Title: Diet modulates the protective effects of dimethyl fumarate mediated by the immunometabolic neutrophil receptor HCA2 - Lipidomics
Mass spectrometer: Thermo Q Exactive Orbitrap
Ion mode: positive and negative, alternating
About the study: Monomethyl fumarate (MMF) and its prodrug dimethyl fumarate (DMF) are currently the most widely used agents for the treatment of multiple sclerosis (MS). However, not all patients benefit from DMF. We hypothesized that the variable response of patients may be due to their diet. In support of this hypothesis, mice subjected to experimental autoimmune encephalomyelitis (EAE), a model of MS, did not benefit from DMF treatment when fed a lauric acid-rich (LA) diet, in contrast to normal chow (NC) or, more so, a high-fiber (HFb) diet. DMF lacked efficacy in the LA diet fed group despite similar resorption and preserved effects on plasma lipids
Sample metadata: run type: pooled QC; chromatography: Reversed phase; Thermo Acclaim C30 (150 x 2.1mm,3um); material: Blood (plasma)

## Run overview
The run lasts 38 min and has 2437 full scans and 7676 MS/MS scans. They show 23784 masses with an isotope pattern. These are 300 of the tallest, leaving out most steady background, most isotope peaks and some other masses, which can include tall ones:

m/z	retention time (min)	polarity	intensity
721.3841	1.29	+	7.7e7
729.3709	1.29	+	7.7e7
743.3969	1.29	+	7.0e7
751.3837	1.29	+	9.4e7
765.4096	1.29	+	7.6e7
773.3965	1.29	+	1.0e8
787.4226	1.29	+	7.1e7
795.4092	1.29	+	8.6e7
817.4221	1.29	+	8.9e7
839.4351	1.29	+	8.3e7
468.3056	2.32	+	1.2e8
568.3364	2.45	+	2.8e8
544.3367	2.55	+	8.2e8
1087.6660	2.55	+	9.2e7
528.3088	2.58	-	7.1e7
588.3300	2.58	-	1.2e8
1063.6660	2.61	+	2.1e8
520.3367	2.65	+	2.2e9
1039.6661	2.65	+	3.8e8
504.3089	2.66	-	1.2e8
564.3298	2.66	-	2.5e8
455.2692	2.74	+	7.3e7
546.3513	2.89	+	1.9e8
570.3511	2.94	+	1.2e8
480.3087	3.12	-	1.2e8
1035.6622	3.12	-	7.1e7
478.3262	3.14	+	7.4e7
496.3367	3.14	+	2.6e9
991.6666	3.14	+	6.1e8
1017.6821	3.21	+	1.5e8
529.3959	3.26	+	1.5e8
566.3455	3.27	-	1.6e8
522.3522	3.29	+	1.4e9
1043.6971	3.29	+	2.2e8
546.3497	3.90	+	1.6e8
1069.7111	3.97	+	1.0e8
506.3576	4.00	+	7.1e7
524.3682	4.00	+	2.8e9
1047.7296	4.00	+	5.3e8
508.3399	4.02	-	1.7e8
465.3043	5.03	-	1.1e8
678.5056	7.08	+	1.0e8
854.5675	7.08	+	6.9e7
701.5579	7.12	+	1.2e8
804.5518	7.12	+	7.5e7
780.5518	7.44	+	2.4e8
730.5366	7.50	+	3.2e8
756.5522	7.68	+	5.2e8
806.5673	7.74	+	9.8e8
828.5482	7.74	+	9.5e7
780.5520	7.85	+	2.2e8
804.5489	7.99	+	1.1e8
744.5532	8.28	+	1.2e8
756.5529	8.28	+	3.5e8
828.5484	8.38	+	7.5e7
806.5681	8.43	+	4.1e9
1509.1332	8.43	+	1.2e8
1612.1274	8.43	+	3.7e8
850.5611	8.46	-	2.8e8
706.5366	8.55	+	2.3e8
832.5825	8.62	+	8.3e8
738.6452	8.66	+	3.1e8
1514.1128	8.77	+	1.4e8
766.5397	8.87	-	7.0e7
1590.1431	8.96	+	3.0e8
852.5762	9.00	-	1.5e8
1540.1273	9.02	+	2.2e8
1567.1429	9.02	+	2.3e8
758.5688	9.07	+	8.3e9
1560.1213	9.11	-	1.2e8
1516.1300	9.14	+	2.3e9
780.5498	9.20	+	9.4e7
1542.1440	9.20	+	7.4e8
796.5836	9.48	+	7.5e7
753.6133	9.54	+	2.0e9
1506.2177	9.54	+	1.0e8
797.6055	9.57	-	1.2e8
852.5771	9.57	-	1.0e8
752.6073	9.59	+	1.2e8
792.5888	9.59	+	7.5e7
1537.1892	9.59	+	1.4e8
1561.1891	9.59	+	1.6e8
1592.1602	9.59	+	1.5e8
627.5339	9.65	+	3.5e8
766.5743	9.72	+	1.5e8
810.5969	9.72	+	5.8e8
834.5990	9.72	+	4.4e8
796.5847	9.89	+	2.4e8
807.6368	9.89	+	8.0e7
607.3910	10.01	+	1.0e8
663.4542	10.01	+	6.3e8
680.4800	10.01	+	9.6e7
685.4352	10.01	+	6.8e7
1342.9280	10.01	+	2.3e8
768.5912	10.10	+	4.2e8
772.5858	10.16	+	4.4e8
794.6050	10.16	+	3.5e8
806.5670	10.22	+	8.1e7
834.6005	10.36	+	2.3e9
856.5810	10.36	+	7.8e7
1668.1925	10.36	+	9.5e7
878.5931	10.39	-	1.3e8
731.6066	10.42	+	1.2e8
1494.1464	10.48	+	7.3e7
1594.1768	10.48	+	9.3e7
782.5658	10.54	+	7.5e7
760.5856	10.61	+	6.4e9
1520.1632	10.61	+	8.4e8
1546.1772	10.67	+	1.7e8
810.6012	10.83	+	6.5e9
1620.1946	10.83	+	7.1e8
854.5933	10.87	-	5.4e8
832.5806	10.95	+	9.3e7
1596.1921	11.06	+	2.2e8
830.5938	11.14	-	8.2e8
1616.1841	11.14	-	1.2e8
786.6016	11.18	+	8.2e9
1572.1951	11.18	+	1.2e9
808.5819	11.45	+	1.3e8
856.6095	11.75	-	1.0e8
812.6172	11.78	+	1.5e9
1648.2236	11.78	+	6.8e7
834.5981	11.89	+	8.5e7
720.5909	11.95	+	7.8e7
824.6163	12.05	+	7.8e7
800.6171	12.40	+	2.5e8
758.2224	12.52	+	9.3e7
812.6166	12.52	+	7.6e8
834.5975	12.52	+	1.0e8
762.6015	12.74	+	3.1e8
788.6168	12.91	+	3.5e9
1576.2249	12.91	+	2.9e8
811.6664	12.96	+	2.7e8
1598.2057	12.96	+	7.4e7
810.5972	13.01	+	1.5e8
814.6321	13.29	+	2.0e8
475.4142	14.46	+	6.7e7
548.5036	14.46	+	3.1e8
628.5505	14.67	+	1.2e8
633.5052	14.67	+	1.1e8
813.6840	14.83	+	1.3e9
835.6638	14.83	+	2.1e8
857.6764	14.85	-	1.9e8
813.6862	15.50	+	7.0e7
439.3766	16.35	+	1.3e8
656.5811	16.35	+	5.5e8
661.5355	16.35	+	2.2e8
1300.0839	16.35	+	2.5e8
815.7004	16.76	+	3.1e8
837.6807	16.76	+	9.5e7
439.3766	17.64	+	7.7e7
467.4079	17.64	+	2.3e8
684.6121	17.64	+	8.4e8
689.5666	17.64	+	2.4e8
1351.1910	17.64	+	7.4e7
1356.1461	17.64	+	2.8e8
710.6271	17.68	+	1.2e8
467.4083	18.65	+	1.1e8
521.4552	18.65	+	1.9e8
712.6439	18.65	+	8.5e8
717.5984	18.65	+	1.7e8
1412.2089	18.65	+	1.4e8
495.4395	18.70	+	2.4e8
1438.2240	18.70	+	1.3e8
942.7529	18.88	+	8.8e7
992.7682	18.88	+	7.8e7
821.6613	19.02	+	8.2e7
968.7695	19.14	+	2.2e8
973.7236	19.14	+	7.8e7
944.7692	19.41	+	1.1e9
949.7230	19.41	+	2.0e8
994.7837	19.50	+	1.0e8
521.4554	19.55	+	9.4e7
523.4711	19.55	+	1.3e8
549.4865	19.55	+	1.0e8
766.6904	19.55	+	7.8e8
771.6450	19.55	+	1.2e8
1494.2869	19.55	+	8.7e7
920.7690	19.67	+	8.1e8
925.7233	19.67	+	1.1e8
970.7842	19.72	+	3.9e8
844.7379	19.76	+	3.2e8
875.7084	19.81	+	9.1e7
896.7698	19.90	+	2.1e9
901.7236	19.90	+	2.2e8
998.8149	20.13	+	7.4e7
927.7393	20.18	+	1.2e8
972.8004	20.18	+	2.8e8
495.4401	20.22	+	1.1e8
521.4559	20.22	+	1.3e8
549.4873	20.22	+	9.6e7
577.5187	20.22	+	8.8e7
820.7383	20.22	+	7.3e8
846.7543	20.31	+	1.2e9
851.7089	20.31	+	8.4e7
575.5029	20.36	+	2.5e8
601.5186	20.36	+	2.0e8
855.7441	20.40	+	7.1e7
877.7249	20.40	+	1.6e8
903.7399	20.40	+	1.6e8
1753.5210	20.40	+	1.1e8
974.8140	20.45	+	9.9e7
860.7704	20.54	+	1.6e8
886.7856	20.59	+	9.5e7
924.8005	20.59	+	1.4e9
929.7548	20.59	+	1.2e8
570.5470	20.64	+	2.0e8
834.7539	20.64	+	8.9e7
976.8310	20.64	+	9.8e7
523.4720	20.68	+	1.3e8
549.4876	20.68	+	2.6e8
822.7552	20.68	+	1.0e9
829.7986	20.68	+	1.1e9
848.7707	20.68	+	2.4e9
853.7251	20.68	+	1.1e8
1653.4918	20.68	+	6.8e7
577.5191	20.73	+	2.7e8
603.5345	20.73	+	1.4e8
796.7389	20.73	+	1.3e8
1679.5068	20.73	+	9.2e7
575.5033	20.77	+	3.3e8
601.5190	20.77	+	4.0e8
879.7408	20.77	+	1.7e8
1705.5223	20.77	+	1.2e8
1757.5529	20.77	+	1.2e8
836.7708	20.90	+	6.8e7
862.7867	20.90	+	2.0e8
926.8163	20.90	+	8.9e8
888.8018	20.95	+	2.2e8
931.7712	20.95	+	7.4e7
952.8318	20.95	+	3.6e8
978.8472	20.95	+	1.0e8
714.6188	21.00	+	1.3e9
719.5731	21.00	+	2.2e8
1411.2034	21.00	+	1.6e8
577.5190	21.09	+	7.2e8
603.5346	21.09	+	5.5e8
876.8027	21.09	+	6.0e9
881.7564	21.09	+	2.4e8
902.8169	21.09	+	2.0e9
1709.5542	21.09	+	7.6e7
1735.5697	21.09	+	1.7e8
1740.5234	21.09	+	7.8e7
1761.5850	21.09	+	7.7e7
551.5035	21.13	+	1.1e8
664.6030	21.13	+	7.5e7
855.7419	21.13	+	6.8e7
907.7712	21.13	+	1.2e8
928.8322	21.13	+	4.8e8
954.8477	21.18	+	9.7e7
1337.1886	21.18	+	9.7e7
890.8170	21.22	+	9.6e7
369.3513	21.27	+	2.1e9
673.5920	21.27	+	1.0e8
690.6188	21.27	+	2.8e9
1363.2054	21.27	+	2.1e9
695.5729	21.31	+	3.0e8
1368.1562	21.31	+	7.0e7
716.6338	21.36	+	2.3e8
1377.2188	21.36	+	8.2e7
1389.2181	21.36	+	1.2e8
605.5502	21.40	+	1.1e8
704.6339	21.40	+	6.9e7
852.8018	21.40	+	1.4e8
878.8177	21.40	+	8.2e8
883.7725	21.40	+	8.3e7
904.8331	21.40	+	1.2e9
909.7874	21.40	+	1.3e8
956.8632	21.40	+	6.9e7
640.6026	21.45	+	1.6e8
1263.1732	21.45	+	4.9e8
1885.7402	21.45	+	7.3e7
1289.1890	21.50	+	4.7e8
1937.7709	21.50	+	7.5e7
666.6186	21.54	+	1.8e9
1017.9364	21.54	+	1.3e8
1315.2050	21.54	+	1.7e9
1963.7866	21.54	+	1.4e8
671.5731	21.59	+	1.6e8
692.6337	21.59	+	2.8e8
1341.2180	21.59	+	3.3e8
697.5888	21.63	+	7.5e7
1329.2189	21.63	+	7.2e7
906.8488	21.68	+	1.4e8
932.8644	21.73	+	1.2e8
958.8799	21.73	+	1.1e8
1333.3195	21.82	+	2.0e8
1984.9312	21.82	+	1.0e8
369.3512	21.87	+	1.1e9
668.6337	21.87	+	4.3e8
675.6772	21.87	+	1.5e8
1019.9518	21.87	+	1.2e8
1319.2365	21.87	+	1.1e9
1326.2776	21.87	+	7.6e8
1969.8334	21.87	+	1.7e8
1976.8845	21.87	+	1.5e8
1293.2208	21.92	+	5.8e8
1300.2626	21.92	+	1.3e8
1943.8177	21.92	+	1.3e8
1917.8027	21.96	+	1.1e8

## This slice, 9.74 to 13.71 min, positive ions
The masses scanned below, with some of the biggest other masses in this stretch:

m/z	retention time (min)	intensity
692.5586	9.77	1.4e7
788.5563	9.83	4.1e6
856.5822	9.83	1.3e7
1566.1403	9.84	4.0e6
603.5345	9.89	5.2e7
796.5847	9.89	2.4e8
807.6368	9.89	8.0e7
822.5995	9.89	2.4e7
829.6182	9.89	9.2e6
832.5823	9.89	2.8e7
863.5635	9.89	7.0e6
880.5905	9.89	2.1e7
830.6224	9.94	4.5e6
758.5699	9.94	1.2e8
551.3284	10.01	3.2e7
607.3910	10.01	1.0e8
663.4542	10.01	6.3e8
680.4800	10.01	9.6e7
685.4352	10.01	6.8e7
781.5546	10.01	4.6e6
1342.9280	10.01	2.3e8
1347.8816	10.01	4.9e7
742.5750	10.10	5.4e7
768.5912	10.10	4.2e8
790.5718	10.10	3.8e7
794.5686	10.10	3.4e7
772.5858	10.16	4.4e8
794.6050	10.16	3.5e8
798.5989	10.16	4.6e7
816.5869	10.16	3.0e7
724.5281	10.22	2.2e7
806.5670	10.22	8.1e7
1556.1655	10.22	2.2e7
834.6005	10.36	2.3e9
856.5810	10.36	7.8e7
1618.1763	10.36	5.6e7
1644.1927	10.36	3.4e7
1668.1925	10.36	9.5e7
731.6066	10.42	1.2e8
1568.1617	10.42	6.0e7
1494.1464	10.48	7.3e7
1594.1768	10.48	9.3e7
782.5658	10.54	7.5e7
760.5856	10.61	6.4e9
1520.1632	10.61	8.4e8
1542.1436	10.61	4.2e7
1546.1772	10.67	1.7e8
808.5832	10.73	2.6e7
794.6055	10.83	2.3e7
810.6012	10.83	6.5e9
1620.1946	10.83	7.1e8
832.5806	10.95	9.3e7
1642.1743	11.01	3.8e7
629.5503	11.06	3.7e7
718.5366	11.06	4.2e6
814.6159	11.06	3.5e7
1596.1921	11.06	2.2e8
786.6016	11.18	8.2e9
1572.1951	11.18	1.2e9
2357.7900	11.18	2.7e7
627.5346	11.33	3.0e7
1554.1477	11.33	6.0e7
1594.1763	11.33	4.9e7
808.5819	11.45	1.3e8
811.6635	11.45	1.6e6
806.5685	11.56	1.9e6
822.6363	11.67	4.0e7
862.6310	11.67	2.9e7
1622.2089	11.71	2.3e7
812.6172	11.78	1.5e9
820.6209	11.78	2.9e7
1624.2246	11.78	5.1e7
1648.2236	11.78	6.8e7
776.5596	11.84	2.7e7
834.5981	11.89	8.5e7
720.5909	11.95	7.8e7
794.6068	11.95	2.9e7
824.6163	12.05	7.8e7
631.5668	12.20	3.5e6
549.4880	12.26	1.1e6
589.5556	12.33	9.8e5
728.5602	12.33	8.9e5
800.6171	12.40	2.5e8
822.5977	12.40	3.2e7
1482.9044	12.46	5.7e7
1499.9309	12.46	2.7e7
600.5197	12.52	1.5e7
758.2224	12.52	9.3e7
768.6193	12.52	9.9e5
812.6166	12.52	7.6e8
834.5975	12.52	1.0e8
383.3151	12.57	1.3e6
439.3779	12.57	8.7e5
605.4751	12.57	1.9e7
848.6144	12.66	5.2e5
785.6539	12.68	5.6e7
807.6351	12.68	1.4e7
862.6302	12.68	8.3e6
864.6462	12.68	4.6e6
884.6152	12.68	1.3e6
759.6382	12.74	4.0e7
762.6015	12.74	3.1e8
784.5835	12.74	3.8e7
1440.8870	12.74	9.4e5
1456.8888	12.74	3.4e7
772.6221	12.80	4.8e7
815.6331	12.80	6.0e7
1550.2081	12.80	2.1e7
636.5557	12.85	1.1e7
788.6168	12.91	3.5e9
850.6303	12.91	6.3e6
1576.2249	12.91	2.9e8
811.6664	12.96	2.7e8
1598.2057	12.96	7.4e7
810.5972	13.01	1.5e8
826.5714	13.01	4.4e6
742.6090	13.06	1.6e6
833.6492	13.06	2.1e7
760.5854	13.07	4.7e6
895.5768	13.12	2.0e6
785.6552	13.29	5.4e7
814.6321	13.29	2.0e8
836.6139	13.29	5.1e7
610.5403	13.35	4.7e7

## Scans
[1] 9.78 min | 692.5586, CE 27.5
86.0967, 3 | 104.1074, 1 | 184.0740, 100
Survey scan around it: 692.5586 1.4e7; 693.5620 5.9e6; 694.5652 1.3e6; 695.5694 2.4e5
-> Lipid PC O-30:0 (C38H78NO7P, [M+H]+); chains and positions are not fixed.
Peak assignments:
- 184.0740 = C5H15NO4P+

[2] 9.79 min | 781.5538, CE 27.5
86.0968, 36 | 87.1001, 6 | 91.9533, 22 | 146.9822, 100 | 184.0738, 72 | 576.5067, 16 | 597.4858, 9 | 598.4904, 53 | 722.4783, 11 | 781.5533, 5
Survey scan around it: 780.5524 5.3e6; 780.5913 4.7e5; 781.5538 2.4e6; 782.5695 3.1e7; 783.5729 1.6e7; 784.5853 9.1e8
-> Lipid PC 34:2 (C42H80NO8P, [M+Na]+); chains and positions are not fixed. The selected precursor is its M+1 isotope peak.

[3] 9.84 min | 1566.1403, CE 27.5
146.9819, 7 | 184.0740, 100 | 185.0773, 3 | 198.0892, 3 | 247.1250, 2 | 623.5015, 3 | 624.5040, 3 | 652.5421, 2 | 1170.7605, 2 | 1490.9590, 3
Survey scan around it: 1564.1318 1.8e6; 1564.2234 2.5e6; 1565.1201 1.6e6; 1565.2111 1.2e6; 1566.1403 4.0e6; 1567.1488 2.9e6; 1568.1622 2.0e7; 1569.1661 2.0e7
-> Tentative composition C86H164N2NaO16P2+.

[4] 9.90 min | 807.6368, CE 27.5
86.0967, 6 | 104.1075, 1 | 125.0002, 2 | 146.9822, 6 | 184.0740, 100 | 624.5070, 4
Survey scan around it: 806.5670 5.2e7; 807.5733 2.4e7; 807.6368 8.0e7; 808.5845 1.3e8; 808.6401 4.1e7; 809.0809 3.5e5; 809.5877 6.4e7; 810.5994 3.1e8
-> A weak lead: SM 42:5;O2, C47H87N2O6P, [M+H]+.
Peak assignments:
- 86.0967 = C5H12N+
- 184.0740 = C5H15NO4P+

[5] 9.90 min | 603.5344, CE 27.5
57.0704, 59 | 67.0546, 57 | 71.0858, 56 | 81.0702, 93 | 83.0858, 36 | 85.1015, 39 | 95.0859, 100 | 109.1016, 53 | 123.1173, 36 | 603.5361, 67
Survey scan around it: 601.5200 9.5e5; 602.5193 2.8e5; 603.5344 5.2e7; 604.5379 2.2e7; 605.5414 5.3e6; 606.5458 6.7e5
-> Likely formula C39H72O5 ([M+H-H2O]+, ion C39H71O4+). Class: Glycerolipids.
Peak assignments:
- 57.0704 = C4H9+
- 67.0546 = C5H7+
- 71.0858 = C5H11+
- 81.0702 = C6H9+
- 83.0858 = C6H11+
- 85.1015 = C6H13+
- 95.0859 = C7H11+
- 109.1016 = C8H13+
- 123.1173 = C9H15+
- 603.5361 = C39H71O4+ (precursor)

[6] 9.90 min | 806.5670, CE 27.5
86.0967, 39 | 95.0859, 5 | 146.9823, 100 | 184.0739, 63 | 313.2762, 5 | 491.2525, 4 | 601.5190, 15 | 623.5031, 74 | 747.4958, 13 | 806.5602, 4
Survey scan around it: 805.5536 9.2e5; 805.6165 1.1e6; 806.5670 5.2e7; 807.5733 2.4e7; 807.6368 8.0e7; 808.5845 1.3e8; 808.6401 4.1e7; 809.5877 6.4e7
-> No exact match. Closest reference: PC 36:4 ([M+Na]+ 804.5514), shifted by +2.0157 (+H2). Likely C44H82NO8P, observed as [M+Na]+. The formula is firmer than the structure.
Peak assignments:
- 86.0967 = C5H12N+
- 95.0859 = C7H11+
- 146.9823 = C2H5NaO4P+
- 313.2762 = C19H37O3+
- 491.2525 = C25H41NaO6P+
- 747.4958 = C41H73NaO8P+ (loss of C3H9N)
- 806.5602 = C44H82NNaO8P+ (precursor)

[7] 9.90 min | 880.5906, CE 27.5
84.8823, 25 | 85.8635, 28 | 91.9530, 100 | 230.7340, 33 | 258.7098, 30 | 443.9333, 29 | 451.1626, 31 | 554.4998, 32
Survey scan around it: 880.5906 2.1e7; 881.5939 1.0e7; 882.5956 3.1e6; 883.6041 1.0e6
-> Tentative composition C45H87NO13P+. Another ion of the same compound would help confirm this. Some main peaks are unassigned, so the spectrum may be mixed.

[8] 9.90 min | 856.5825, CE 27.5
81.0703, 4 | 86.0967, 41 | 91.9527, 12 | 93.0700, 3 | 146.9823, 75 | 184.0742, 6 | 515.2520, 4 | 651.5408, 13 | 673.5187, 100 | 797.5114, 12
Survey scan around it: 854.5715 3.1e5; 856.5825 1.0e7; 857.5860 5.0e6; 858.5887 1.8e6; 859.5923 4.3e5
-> Likely formula C48H84NO8P ([M+Na]+, ion C48H84NNaO8P+). Class: Glycerophospholipids.
Peak assignments:
- 81.0703 = C6H9+
- 86.0967 = C5H12N+
- 146.9823 = C2H5NaO4P+
- 515.2520 = C27H41NaO6P+
- 651.5408 = C43H71O4+
- 797.5114 = C45H75NaO8P+ (loss of C3H9N)

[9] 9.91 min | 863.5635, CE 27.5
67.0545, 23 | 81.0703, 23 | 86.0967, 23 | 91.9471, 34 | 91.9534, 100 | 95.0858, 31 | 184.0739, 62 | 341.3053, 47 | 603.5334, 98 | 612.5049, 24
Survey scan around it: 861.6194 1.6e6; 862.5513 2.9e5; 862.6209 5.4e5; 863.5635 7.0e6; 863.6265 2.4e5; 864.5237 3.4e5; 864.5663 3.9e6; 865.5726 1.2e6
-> Low-mass fragments fit 95.0858 C7H11+, 86.0967 C5H12N+, 81.0703 C6H9+, 67.0545 C5H7+. No formula scored well. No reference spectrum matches.

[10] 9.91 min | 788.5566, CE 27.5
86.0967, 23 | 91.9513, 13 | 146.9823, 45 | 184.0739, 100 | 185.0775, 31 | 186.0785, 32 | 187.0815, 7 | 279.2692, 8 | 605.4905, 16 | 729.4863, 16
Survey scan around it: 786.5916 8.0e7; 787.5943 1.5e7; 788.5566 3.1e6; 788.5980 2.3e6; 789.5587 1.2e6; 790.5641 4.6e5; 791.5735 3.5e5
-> Composition C44H80NNaO7P+; not identified further. Class: Glycerophospholipids.
Peak assignments:
- 86.0967 = C5H12N+
- 146.9823 = C2H5NaO4P+
- 279.2692 = C19H35O+
- 729.4863 = C41H71NaO7P+ (loss of C3H9N)

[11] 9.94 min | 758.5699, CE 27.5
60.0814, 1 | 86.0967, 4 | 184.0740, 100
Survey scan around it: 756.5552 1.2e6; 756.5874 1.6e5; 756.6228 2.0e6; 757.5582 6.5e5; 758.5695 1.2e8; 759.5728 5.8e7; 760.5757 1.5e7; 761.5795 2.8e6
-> Likely formula C42H80NO8P ([M+H]+, ion C42H81NO8P+).
Peak assignments:
- 184.0740 = C5H15NO4P+

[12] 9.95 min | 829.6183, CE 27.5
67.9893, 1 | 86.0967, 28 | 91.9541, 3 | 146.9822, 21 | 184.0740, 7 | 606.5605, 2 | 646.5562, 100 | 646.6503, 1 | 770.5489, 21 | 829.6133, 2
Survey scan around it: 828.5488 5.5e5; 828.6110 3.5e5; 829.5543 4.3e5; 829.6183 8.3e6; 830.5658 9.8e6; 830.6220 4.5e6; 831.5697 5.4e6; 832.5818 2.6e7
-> Elutes with scan 4, and together they fit one molecule, C47H87N2O6P, as [M+H]+ there and [M+Na]+ here. Lipid SM 42:5;O2 (C47H87N2O6P, [M+Na]+); chains and positions are not fixed.
Peak assignments:
- 86.0967 = C5H12N+
- 146.9822 = C2H5NaO4P+
- 770.5489 = C44H78NNaO6P+ (loss of C3H9N)
- 829.6133 = C47H87N2NaO6P+ (precursor)

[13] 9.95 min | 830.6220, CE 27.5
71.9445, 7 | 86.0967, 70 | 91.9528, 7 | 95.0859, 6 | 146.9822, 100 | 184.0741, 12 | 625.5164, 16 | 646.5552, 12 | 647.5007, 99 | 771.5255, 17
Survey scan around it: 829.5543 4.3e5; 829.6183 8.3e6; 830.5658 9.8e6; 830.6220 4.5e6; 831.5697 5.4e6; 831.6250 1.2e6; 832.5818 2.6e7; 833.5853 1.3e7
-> Lipid SM 42:5;O2 (C47H87N2O6P, [M+Na]+); chains and positions are not fixed. The selected precursor is its M+1 isotope peak. The spectrum may be mixed.

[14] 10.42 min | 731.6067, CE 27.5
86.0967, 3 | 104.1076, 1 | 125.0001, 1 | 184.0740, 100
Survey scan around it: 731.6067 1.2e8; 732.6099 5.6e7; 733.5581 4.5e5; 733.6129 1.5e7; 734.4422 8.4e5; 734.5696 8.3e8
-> Composition C41H84N2O6P+; not identified further. Class: Sphingolipids.
Peak assignments:
- 184.0740 = C5H15NO4P+

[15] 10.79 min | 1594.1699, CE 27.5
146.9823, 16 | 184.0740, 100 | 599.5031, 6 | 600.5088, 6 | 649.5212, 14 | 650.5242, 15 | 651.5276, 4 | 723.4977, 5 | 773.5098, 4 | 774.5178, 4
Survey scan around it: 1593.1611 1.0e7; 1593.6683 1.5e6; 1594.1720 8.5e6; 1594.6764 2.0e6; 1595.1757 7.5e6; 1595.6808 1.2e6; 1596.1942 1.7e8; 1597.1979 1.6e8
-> Probably PC 36:2, C44H84NO8P, as [2M+Na]+. Another ion of the same compound would help confirm this.
Peak assignments:
- 146.9823 = C2H5NaO4P+

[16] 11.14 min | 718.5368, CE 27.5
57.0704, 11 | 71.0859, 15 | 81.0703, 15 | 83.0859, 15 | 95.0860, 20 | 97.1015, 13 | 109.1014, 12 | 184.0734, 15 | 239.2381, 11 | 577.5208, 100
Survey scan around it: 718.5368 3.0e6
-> Composition C39H77NO8P+; not identified further. Class: Glycerophospholipids.
Peak assignments:
- 57.0704 = C4H9+
- 71.0859 = C5H11+
- 81.0703 = C6H9+
- 83.0859 = C6H11+
- 95.0860 = C7H11+
- 97.1015 = C7H13+
- 109.1014 = C8H13+
- 184.0734 = C5H15NO4P+
- 239.2381 = C16H31O+
- 577.5208 = C37H69O4+

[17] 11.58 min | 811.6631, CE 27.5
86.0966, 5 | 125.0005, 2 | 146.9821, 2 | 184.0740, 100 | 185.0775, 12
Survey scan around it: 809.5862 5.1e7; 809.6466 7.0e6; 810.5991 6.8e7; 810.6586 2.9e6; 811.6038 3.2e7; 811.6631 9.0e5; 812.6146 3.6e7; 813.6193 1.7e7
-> No formula scored well. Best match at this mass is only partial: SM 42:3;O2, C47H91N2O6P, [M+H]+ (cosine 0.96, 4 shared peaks). The spectrum may be mixed.

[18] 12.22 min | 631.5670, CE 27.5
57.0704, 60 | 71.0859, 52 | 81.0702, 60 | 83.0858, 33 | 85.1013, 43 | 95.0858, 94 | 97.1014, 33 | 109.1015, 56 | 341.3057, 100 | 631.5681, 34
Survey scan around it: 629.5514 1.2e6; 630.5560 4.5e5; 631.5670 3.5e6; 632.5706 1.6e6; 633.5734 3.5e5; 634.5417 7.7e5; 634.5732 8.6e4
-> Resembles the [M+H-H2O]+ spectrum of DG 34:1 (m/z 577.5190); the precursor differs by +C4H6. Ion formula C41H75O4+. The link is tentative.
Peak assignments:
- 57.0704 = C4H9+
- 71.0859 = C5H11+
- 81.0702 = C6H9+
- 83.0858 = C6H11+
- 85.1013 = C6H13+
- 95.0858 = C7H11+
- 97.1014 = C7H13+
- 109.1015 = C8H13+
- 631.5681 = C41H75O4+ (precursor)

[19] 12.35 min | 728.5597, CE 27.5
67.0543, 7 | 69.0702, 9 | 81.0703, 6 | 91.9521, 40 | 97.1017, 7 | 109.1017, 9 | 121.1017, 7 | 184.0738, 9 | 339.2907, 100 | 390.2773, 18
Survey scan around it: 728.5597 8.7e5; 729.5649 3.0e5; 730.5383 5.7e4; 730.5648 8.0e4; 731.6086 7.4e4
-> Likely formula C41H78NO7P ([M+H]+, ion C41H79NO7P+). Class: Glycerophospholipids.
Peak assignments:
- 67.0543 = C5H7+
- 69.0702 = C5H9+
- 81.0703 = C6H9+
- 97.1017 = C7H13+
- 109.1017 = C8H13+
- 121.1017 = C9H13+
- 184.0738 = C5H15NO4P+
- 339.2907 = C21H39O3+

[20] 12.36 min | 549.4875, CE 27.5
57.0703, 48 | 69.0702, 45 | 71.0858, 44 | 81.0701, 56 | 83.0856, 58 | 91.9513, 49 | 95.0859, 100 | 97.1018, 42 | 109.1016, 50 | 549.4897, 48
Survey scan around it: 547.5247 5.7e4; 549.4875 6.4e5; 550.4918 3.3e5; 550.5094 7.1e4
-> Likely formula C35H66O5 ([M+H-H2O]+, ion C35H65O4+).
Peak assignments:
- 57.0703 = C4H9+
- 69.0702 = C5H9+
- 71.0858 = C5H11+
- 81.0701 = C6H9+
- 83.0856 = C6H11+
- 95.0859 = C7H11+
- 97.1018 = C7H13+
- 109.1016 = C8H13+
- 549.4897 = C35H65O4+ (precursor)

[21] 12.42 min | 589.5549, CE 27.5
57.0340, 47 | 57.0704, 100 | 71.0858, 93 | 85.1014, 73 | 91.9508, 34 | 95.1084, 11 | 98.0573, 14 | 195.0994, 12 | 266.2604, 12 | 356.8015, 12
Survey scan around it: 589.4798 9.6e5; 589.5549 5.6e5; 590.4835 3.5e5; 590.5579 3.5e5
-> Composition C39H73O3+; not identified further.
Peak assignments:
- 57.0340 = C3H5O+
- 57.0704 = C4H9+
- 71.0858 = C5H11+
- 85.1014 = C6H13+

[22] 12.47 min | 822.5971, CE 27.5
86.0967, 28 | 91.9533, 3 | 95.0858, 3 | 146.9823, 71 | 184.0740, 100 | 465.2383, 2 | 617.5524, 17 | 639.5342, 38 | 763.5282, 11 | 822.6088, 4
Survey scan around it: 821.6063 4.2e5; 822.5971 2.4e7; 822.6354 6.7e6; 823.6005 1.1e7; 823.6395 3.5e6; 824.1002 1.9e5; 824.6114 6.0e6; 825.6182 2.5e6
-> Composition C45H86NNaO8P+; not identified further. Another ion of the same compound would help confirm this.
Peak assignments:
- 86.0967 = C5H12N+
- 146.9823 = C2H5NaO4P+
- 763.5282 = C42H77NaO8P+ (loss of C3H9N)
- 822.6088 = C45H86NNaO8P+ (precursor)

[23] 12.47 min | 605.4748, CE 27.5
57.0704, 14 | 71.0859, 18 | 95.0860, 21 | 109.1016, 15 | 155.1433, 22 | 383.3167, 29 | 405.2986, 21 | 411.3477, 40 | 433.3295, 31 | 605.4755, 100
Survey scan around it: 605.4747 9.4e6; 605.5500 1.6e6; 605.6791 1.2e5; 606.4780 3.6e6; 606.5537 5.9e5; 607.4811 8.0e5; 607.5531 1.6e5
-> Likely formula C35H66O6 ([M+Na]+, ion C35H66NaO6+). This scan alone may not settle the call.
Peak assignments:
- 57.0704 = C4H9+
- 71.0859 = C5H11+
- 95.0860 = C7H11+
- 109.1016 = C8H13+
- 155.1433 = C10H19O+
- 405.2986 = C23H42NaO4+
- 433.3295 = C25H46NaO4+
- 605.4755 = C35H66NaO6+ (precursor)

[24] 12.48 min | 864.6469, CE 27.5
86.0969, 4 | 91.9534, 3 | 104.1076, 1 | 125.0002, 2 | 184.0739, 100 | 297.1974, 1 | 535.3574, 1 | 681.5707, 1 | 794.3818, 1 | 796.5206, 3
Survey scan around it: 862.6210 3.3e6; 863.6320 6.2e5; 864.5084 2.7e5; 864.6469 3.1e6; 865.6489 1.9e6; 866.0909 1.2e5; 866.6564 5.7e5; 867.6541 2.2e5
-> PC 42:5, C50H90NO8P, [M+H]+; phosphatidylcholine by its class-specific fragments.
Peak assignments:
- 184.0739 = C5H15NO4P+

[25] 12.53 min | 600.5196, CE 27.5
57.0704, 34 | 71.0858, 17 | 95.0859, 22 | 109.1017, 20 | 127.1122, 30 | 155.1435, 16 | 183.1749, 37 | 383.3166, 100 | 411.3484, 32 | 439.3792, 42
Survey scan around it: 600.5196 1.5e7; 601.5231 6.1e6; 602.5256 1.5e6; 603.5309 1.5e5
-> Elutes with scan 23, and the two masses fit one molecule, C35H66O6, as [M+Na]+ there and [M+NH4]+ here. triacylglycerol; TG 32:0; C35H66O6; [M+NH4]+. Only the total of carbons and double bonds is known.
Peak assignments:
- 57.0704 = C4H9+
- 71.0858 = C5H11+
- 95.0859 = C7H11+
- 109.1017 = C8H13+
- 127.1122 = C8H15O+
- 155.1435 = C10H19O+
- 183.1749 = C12H23O+
- 383.3166 = C23H43O4+
- 411.3484 = C25H47O4+
- 439.3792 = C27H51O4+

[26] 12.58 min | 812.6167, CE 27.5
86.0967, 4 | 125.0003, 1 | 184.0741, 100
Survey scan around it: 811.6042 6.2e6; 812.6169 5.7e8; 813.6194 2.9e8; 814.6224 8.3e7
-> Likely formula C46H86NO8P ([M+H]+, ion C46H87NO8P+). Class: Glycerophospholipids.
Peak assignments:
- 184.0741 = C5H15NO4P+

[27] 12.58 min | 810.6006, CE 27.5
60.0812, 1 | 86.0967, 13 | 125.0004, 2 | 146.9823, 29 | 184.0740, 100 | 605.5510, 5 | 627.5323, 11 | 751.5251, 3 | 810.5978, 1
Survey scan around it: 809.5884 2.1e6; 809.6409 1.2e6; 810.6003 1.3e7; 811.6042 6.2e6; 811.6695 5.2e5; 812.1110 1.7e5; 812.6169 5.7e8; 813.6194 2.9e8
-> Composition C44H86NNaO8P+; not identified further.
Peak assignments:
- 86.0967 = C5H12N+
- 146.9823 = C2H5NaO4P+
- 810.5978 = C44H86NNaO8P+ (precursor)

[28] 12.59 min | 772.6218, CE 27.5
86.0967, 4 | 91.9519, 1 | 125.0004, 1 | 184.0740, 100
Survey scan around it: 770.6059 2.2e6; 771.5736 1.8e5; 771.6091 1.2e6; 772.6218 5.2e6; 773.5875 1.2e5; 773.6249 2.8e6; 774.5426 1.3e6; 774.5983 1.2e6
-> Lipid PC O-36:2 (C44H86NO7P, [M+H]+); chains and positions are not fixed.
Peak assignments:
- 184.0740 = C5H15NO4P+

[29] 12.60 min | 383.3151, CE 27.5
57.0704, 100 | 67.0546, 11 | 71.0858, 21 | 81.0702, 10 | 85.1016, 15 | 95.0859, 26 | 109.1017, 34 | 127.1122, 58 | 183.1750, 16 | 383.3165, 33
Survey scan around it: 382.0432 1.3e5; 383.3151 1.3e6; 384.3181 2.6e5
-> Comes out with scan 25, which has this ion among its fragments, so it may be a piece formed before the scan. From this scan alone: Tentative composition C23H43O4+.
Peak assignments:
- 57.0704 = C4H9+
- 67.0546 = C5H7+
- 71.0858 = C5H11+
- 81.0702 = C6H9+
- 85.1016 = C6H13+
- 95.0859 = C7H11+
- 109.1017 = C8H13+
- 127.1122 = C8H15O+
- 183.1750 = C12H23O+
- 383.3165 = C23H43O4+ (precursor)

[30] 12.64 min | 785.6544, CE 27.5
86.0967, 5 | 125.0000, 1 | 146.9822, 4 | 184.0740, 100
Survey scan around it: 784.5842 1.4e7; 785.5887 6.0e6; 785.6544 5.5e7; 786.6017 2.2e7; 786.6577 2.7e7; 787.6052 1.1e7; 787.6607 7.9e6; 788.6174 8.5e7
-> Lipid SM 40:2;O2 (C45H89N2O6P, [M+H]+); chains and positions are not fixed.
Peak assignments:
- 86.0967 = C5H12N+
- 184.0740 = C5H15NO4P+

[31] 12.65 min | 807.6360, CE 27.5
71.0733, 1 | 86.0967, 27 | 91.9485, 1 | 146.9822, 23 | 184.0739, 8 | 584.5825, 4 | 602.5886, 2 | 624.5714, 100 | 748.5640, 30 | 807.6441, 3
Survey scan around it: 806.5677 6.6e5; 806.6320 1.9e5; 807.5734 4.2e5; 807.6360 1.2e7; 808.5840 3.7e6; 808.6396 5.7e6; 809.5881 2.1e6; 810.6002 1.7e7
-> Appears at about the same time as scan 30, and together they fit one molecule, C45H89N2O6P, as [M+H]+ there and [M+Na]+ here. Lipid SM 40:2;O2 (C45H89N2O6P, [M+Na]+); chains and positions are not fixed.
Peak assignments:
- 86.0967 = C5H12N+
- 146.9822 = C2H5NaO4P+
- 748.5640 = C42H80NNaO6P+ (loss of C3H9N)
- 807.6441 = C45H89N2NaO6P+ (precursor)

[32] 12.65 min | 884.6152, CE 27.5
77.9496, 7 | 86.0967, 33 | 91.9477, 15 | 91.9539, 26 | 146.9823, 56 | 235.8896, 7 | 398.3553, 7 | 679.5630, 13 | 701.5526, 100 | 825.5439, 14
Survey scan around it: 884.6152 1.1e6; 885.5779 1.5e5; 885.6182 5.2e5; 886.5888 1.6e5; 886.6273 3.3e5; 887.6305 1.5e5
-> Likely formula C50H88NO8P ([M+Na]+, ion C50H88NNaO8P+). Class: Glycerophospholipids.
Peak assignments:
- 86.0967 = C5H12N+
- 146.9823 = C2H5NaO4P+
- 825.5439 = C47H79NaO8P+ (loss of C3H9N)

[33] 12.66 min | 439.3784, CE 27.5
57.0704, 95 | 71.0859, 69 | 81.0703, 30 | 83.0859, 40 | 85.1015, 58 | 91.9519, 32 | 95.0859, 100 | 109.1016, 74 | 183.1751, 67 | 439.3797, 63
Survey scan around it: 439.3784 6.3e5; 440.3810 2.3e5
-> Elutes with scan 25, whose fragments include this mass, so it may be a piece broken off in the ion source. Without that clue: Composition C27H51O4+; not identified further. Class: Glycerolipids.
Peak assignments:
- 57.0704 = C4H9+
- 71.0859 = C5H11+
- 81.0703 = C6H9+
- 83.0859 = C6H11+
- 85.1015 = C6H13+
- 95.0859 = C7H11+
- 109.1016 = C8H13+
- 183.1751 = C12H23O+
- 439.3797 = C27H51O4+ (precursor)

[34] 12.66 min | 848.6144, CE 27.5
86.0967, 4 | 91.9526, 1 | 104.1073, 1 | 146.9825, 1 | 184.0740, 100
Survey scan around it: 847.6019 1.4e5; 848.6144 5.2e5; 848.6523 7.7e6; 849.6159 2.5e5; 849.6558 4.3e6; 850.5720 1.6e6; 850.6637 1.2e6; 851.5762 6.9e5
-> Likely formula C49H86NO8P ([M+H]+, ion C49H87NO8P+).
Peak assignments:
- 184.0740 = C5H15NO4P+

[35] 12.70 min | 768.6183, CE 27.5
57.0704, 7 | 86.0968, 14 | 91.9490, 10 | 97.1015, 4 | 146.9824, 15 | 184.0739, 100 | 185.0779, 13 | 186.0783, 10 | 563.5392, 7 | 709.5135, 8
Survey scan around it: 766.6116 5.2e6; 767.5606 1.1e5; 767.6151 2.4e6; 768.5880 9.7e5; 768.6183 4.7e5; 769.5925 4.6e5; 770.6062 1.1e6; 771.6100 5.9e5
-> Low-mass fragments fit 86.0968 C5H12N+, 57.0704 C4H9+. No formula scored well. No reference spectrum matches. The spectrum may be mixed.

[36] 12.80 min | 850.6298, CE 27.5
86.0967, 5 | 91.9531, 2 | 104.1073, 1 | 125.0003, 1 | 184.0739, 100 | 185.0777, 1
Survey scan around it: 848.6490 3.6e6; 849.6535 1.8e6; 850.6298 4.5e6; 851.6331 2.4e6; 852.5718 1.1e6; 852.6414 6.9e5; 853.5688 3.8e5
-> Composition C49H89NO8P+; not identified further. Class: Glycerophospholipids.
Peak assignments:
- 86.0967 = C5H12N+
- 184.0739 = C5H15NO4P+

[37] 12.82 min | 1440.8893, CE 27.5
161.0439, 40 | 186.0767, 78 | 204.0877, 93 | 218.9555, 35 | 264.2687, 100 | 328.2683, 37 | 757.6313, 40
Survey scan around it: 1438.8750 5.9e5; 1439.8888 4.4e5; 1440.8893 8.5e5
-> Likely formula C71H129N3O26 ([M+H]+, ion C71H130N3O26+).
Ranked candidates for C71H129N3O26 [M+H]+:
- GM2 d18:1/22:0, CCCCCCCCCCCCCC=CC(O)C(COC1OC(CO)C(OC2OC(CO)C(OC3OC(CO)C(O)C(O)C3NC(C)=O)C(OC3(C(=O)O)CC(O)C(NC(C)=O)C(C(O)C(O)CO)O3)C2O)C(O)C1O)NC(=O)CCCCCCCCCCCCCCCCCCCCC 0.22
- GM2 d20:0/20:1, CCCCCCCCC=CCCCCCCCCCC(=O)NC(COC1OC(CO)C(OC2OC(CO)C(OC3OC(CO)C(O)C(O)C3NC(C)=O)C(OC3(C(=O)O)CC(O)C(NC(C)=O)C(C(O)C(O)CO)O3)C2O)C(O)C1O)C(O)CCCCCCCCCCCCCCCCC 0.09
- CCCCCCCCCCCCCC=CC(O)C(COC1OC(CO)C(OC2OC(CO)C(OC3OC(COC4(C(=O)O)CC(O)C(NC(C)=O)C(C(O)C(O)CO)O4)C(O)C(O)C3NC(C)=O)C(O)C2O)C(O)C1O)NC(=O)CCCCCCCCCCCCCCCCCCCCC 0.06
- GM2 d18:0/22:1, CCCCCCCCC=CCCCCCCCCCCCC(=O)NC(COC1OC(CO)C(OC2OC(CO)C(OC3OC(CO)C(O)C(O)C3NC(C)=O)C(OC3(C(=O)O)CC(O)C(NC(C)=O)C(C(O)C(O)CO)O3)C2O)C(O)C1O)C(O)CCCCCCCCCCCCCCC 0.05
- something else 0.58
Peak assignments:
- 186.0767 = C8H12NO4+
- 204.0877 = C8H14NO5+
- 264.2687 = C18H34N+

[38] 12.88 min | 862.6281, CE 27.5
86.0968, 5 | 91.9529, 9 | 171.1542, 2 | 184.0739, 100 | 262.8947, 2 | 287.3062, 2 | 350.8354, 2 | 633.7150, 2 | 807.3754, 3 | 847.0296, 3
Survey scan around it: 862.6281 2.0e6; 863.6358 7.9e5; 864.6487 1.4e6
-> This mass peaks at the same time as that of scan 32, and together they fit one molecule, C50H88NO8P, as [M+Na]+ there and [M+H]+ here. Fragments are those of a phosphatidylcholine. Mass fits PC 42:6, C50H88NO8P, as [M+H]+.
Peak assignments:
- 86.0968 = C5H12N+
- 184.0739 = C5H15NO4P+

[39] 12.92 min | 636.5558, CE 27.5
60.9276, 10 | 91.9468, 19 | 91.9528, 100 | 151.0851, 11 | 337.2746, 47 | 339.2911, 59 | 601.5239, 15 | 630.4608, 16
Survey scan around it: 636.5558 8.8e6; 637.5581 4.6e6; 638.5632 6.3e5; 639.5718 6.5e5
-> Level 3: DG 18:1_18:2 | C39H70O5 | [M+NH4]+.
Peak assignments:
- 337.2746 = C21H37O3+
- 339.2911 = C21H39O3+
- 601.5239 = C39H69O4+ (loss of H2O + NH3)

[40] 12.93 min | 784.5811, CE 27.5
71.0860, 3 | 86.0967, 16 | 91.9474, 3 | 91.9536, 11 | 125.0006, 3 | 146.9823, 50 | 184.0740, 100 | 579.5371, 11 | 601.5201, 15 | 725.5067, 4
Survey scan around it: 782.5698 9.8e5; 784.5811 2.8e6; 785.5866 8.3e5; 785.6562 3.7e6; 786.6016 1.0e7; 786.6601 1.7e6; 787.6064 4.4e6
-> Composition C42H84NNaO8P+; not identified further. Class: Glycerophospholipids. Another ion of the same compound would help confirm this.
Peak assignments:
- 86.0967 = C5H12N+
- 146.9823 = C2H5NaO4P+
- 725.5067 = C39H75NaO8P+ (loss of C3H9N)

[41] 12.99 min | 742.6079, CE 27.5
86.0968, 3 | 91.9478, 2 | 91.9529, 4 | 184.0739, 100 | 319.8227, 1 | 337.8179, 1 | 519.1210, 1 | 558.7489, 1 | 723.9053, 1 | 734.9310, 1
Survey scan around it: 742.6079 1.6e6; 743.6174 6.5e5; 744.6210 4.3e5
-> Formula candidates: C43H85NO6P+ 0.42. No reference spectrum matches.

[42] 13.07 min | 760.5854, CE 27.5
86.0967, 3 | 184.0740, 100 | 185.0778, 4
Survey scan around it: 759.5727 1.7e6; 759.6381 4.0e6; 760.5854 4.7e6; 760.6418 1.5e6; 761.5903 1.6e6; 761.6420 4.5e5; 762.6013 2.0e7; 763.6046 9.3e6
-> Probably PC 34:1, C42H82NO8P, as [M+H]+.
Peak assignments:
- 184.0740 = C5H15NO4P+

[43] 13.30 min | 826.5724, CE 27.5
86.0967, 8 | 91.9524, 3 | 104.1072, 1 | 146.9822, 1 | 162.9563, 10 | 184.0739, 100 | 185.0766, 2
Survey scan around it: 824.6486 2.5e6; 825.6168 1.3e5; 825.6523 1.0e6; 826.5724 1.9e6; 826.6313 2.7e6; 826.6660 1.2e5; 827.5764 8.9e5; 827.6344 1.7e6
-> This mass peaks at the same time as that of scan 27, and the two masses fit one molecule, C44H86NO8P, as [M+Na]+ there and [M+K]+ here. Lipid PC 36:1 (C44H86NO8P, [M+K]+); chains and positions are not fixed. Another ion of the same compound would help confirm this.
Peak assignments:
- 86.0967 = C5H12N+
- 162.9563 = C2H5KO4P+

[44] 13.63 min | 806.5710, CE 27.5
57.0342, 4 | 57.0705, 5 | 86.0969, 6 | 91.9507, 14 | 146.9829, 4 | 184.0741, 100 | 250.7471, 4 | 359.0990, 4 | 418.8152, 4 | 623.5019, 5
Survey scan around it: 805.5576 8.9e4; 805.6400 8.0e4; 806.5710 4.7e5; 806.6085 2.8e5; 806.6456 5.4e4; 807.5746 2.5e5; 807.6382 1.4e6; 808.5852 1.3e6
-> Lipid PC 38:6 (C46H80NO8P, [M+H]+); chains and positions are not fixed.
Peak assignments:
- 57.0705 = C4H9+
- 86.0969 = C5H12N+
- 184.0741 = C5H15NO4P+

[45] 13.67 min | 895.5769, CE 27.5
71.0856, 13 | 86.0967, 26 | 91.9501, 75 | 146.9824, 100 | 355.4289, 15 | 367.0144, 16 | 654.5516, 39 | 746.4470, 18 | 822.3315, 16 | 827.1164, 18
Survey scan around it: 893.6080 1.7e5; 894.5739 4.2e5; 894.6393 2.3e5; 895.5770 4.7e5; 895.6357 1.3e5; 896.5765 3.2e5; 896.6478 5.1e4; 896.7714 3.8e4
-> Low-mass fragments fit 86.0967 C5H12N+, 71.0856 C5H11+. Commonly read as 86.0967 (leucine or isoleucine immonium), though other structures fit. No formula scored well. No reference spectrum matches.

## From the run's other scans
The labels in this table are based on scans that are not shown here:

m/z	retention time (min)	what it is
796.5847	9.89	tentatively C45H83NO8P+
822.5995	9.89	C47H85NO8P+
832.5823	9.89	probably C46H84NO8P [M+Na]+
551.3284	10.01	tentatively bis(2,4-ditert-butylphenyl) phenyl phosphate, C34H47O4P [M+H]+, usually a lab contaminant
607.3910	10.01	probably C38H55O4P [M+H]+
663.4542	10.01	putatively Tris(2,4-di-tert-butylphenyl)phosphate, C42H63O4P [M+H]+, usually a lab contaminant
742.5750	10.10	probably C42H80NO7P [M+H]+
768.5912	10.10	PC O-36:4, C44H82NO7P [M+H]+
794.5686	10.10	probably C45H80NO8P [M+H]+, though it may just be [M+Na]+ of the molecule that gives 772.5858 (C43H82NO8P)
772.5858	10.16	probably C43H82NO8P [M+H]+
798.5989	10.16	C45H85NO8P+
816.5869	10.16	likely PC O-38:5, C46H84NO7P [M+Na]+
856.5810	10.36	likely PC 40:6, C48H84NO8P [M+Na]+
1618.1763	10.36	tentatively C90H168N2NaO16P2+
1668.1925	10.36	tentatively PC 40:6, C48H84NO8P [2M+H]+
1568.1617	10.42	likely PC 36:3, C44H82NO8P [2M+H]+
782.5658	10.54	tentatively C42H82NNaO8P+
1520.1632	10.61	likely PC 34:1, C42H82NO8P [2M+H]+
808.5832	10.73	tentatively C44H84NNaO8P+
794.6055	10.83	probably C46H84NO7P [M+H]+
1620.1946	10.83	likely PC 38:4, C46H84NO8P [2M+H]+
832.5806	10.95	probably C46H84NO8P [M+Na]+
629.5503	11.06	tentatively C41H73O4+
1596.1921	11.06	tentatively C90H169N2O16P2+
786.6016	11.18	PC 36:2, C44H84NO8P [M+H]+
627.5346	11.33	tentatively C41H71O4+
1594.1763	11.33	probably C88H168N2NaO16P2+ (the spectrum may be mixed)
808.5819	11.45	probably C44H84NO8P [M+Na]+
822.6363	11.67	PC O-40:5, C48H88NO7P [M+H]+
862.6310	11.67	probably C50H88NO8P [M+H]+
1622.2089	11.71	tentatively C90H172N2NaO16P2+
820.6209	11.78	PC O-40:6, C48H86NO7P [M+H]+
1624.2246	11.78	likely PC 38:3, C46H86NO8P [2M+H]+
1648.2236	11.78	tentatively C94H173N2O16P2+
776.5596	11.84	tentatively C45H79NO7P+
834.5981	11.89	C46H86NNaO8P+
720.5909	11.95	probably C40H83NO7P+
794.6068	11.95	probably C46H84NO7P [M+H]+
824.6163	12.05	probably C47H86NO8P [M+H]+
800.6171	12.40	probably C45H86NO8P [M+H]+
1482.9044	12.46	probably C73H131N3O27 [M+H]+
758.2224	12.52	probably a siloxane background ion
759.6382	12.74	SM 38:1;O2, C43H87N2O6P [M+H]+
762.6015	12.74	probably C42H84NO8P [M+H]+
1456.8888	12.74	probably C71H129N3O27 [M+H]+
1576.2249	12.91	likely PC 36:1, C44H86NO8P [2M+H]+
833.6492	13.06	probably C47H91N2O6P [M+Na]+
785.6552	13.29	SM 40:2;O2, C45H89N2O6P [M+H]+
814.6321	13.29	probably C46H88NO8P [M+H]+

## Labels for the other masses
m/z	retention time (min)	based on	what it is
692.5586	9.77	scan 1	PC O-30:0, C38H78NO7P [M+H]+
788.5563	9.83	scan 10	C44H80NNaO7P+
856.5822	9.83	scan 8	probably C48H84NO8P [M+Na]+
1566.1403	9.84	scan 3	tentatively C86H164N2NaO16P2+
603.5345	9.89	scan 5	probably C39H72O5 [M+H-H2O]+
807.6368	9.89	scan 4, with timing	probably [M+H]+ of the molecule that gives 829.6182 (SM 42:5;O2)
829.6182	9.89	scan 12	SM 42:5;O2, C47H87N2O6P [M+Na]+
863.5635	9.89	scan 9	unknown
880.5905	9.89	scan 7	tentatively C45H87NO13P+ (the spectrum may be mixed)
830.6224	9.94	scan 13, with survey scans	probably an isotope peak of 829.6182
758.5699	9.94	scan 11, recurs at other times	probably C42H80NO8P [M+H]+ (perhaps background, or a peak's tail)
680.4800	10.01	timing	probably [M+NH4]+ of the molecule that gives 663.4542 (putatively Tris(2,4-di-tert-butylphenyl)phosphate), usually a lab contaminant
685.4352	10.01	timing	probably [M+Na]+ of the molecule that gives 663.4542 (putatively Tris(2,4-di-tert-butylphenyl)phosphate), usually a lab contaminant
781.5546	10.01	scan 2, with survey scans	probably an isotope peak of 780.5523
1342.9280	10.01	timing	probably [2M+NH4]+ of the molecule that gives 663.4542 (putatively Tris(2,4-di-tert-butylphenyl)phosphate), usually a lab contaminant
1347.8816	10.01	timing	probably [2M+Na]+ of the molecule that gives 663.4542 (putatively Tris(2,4-di-tert-butylphenyl)phosphate), usually a lab contaminant
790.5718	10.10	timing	probably [M+Na]+ of the molecule that gives 768.5912 (PC O-36:4)
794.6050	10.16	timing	probably [M+H]+ of the molecule that gives 816.5869 (likely PC O-38:5)
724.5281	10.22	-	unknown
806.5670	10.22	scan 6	probably C44H82NO8P [M+Na]+
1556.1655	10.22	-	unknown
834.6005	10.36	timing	probably [M+H]+ of the molecule that gives 856.5810 (likely PC 40:6)
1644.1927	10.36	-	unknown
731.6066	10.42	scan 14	C41H84N2O6P+
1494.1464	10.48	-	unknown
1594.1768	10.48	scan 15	likely PC 36:2, C44H84NO8P [2M+Na]+
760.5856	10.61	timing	probably [M+H]+ of the molecule that gives 1520.1632 (likely PC 34:1)
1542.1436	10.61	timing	probably [2M+Na]+ of the molecule that gives 1520.1632 (likely PC 34:1)
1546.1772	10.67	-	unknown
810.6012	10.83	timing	probably [M+H]+ of the molecule that gives 1620.1946 (likely PC 38:4)
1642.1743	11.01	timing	probably [2M+Na]+ of the molecule that gives 832.5806 (C46H84NO8P)
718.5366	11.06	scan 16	C39H77NO8P+
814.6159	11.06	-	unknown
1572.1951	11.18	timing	probably [2M+H]+ of the molecule that gives 786.6016 (PC 36:2)
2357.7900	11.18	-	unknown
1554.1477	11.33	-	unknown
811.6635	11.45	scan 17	unknown
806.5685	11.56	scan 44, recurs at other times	PC 38:6, C46H80NO8P [M+H]+ (perhaps background, or a peak's tail)
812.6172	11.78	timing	probably [M+H]+ of the molecule that gives 1624.2246 (likely PC 38:3)
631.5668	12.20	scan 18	C41H75O4+
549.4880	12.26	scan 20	probably C35H66O5 [M+H-H2O]+
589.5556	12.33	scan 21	C39H73O3+
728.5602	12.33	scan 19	probably C41H78NO7P [M+H]+
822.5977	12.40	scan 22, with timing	probably [M+Na]+ of the molecule that gives 800.6171 (C45H86NO8P)
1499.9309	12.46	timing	probably [M+NH4]+ of the molecule that gives 1482.9044 (C73H131N3O27)
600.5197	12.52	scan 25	TG 32:0, C35H66O6 [M+NH4]+
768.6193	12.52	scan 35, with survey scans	probably an isotope peak of 766.6110
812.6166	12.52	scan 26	probably C46H86NO8P [M+H]+
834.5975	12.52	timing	probably [M+Na]+ of the molecule that gives 812.6166 (C46H86NO8P)
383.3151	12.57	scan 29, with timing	C23H43O4+, probably an in-source fragment of the molecule that gives 600.5197 (TG 32:0)
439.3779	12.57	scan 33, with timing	C27H51O4+, probably an in-source fragment of the molecule that gives 600.5197 (TG 32:0)
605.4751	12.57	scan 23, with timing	probably [M+Na]+ of the molecule that gives 600.5197 (TG 32:0)
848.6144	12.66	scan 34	probably C49H86NO8P [M+H]+
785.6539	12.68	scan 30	SM 40:2;O2, C45H89N2O6P [M+H]+
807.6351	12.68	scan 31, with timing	probably [M+Na]+ of the molecule that gives 785.6539 (SM 40:2;O2)
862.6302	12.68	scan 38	PC 42:6, C50H88NO8P [M+H]+
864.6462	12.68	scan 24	PC 42:5, C50H90NO8P [M+H]+
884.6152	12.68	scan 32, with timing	probably [M+Na]+ of the molecule that gives 862.6302 (PC 42:6)
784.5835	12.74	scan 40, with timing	probably [M+Na]+ of the molecule that gives 762.6015 (C42H84NO8P)
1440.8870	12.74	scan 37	probably C71H129N3O26 [M+H]+
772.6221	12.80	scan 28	PC O-36:2, C44H86NO7P [M+H]+
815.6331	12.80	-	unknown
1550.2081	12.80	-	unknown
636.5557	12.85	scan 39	DG 18:1_18:2, C39H70O5 [M+NH4]+
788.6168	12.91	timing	probably [M+H]+ of the molecule that gives 1576.2249 (likely PC 36:1)
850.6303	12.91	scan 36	C49H89NO8P+
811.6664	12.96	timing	probably [M+H]+ of the molecule that gives 833.6492 (C47H91N2O6P)
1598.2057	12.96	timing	probably [2M+Na]+ of the molecule that gives 826.5714 (likely PC 36:1)
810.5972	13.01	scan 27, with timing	probably [M+Na]+ of the molecule that gives 826.5714 (likely PC 36:1)
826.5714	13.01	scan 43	likely PC 36:1, C44H86NO8P [M+K]+
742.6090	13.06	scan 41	unknown
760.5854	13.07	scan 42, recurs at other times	likely PC 34:1, C42H82NO8P [M+H]+ (perhaps background, or a peak's tail)
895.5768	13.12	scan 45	unknown
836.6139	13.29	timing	probably [M+Na]+ of the molecule that gives 814.6321 (C46H88NO8P)
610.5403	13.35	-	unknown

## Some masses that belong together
- At 9.89 min, 2 masses probably come from one molecule, SM 42:5;O2 (C47H87N2O6P): 829.6182 [M+Na]+ and 807.6368 [M+H]+.
- At 10.01 min, 5 masses probably come from one molecule, putatively Tris(2,4-di-tert-butylphenyl)phosphate (C42H63O4P), usually a lab contaminant: 663.4542 [M+H]+, 685.4352 [M+Na]+, 680.4800 [M+NH4]+, 1347.8816 [2M+Na]+ and 1342.9280 [2M+NH4]+.
- At 10.10 min, 2 masses probably come from one molecule, PC O-36:4 (C44H82NO7P): 768.5912 [M+H]+ and 790.5718 [M+Na]+.
- At 10.16 min, 2 masses probably come from one molecule, likely PC O-38:5 (C46H84NO7P): 816.5869 [M+Na]+ and 794.6050 [M+H]+.
- At 10.36 min, 2 masses probably come from one molecule, likely PC 40:6 (C48H84NO8P): 856.5810 [M+Na]+ and 834.6005 [M+H]+.
- At 10.61 min, 3 masses probably come from one molecule, likely PC 34:1 (C42H82NO8P): 1520.1632 [2M+H]+, 760.5856 [M+H]+ and 1542.1436 [2M+Na]+.
- At 10.83 min, 2 masses probably come from one molecule, likely PC 38:4 (C46H84NO8P): 1620.1946 [2M+H]+ and 810.6012 [M+H]+.
- At 10.95 min, 2 masses probably come from one molecule, C46H84NO8P: 832.5806 [M+Na]+ and 1642.1743 [2M+Na]+.
- At 11.18 min, 2 masses probably come from one molecule, PC 36:2 (C44H84NO8P): 786.6016 [M+H]+ and 1572.1951 [2M+H]+.
- At 11.78 min, 2 masses probably come from one molecule, likely PC 38:3 (C46H86NO8P): 1624.2246 [2M+H]+ and 812.6172 [M+H]+.
- At 12.40 min, 2 masses probably come from one molecule, C45H86NO8P: 800.6171 [M+H]+ and 822.5977 [M+Na]+.
- At 12.46 min, 2 masses probably come from one molecule, C73H131N3O27: 1482.9044 [M+H]+ and 1499.9309 [M+NH4]+.
- At 12.52 min, 4 masses probably come from one molecule, TG 32:0 (C35H66O6): 600.5197 [M+NH4]+, 605.4751 [M+Na]+, 383.3151 fragment and 439.3779 fragment.
- At 12.52 min, 2 masses probably come from one molecule, C46H86NO8P: 812.6166 [M+H]+ and 834.5975 [M+Na]+.
- At 12.68 min, 2 masses probably come from one molecule, SM 40:2;O2 (C45H89N2O6P): 785.6539 [M+H]+ and 807.6351 [M+Na]+.
- At 12.68 min, 2 masses probably come from one molecule, PC 42:6 (C50H88NO8P): 862.6302 [M+H]+ and 884.6152 [M+Na]+.
- At 12.74 min, 2 masses probably come from one molecule, C42H84NO8P: 762.6015 [M+H]+ and 784.5835 [M+Na]+.
- At 12.91 min, 2 masses probably come from one molecule, likely PC 36:1 (C44H86NO8P): 1576.2249 [2M+H]+ and 788.6168 [M+H]+.
- At 13.01 min, 3 masses probably come from one molecule, likely PC 36:1 (C44H86NO8P): 826.5714 [M+K]+, 810.5972 [M+Na]+ and 1598.2057 [2M+Na]+.
- At 13.06 min, 2 masses probably come from one molecule, C47H91N2O6P: 833.6492 [M+Na]+ and 811.6664 [M+H]+.
- At 13.29 min, 2 masses probably come from one molecule, C46H88NO8P: 814.6321 [M+H]+ and 836.6139 [M+Na]+.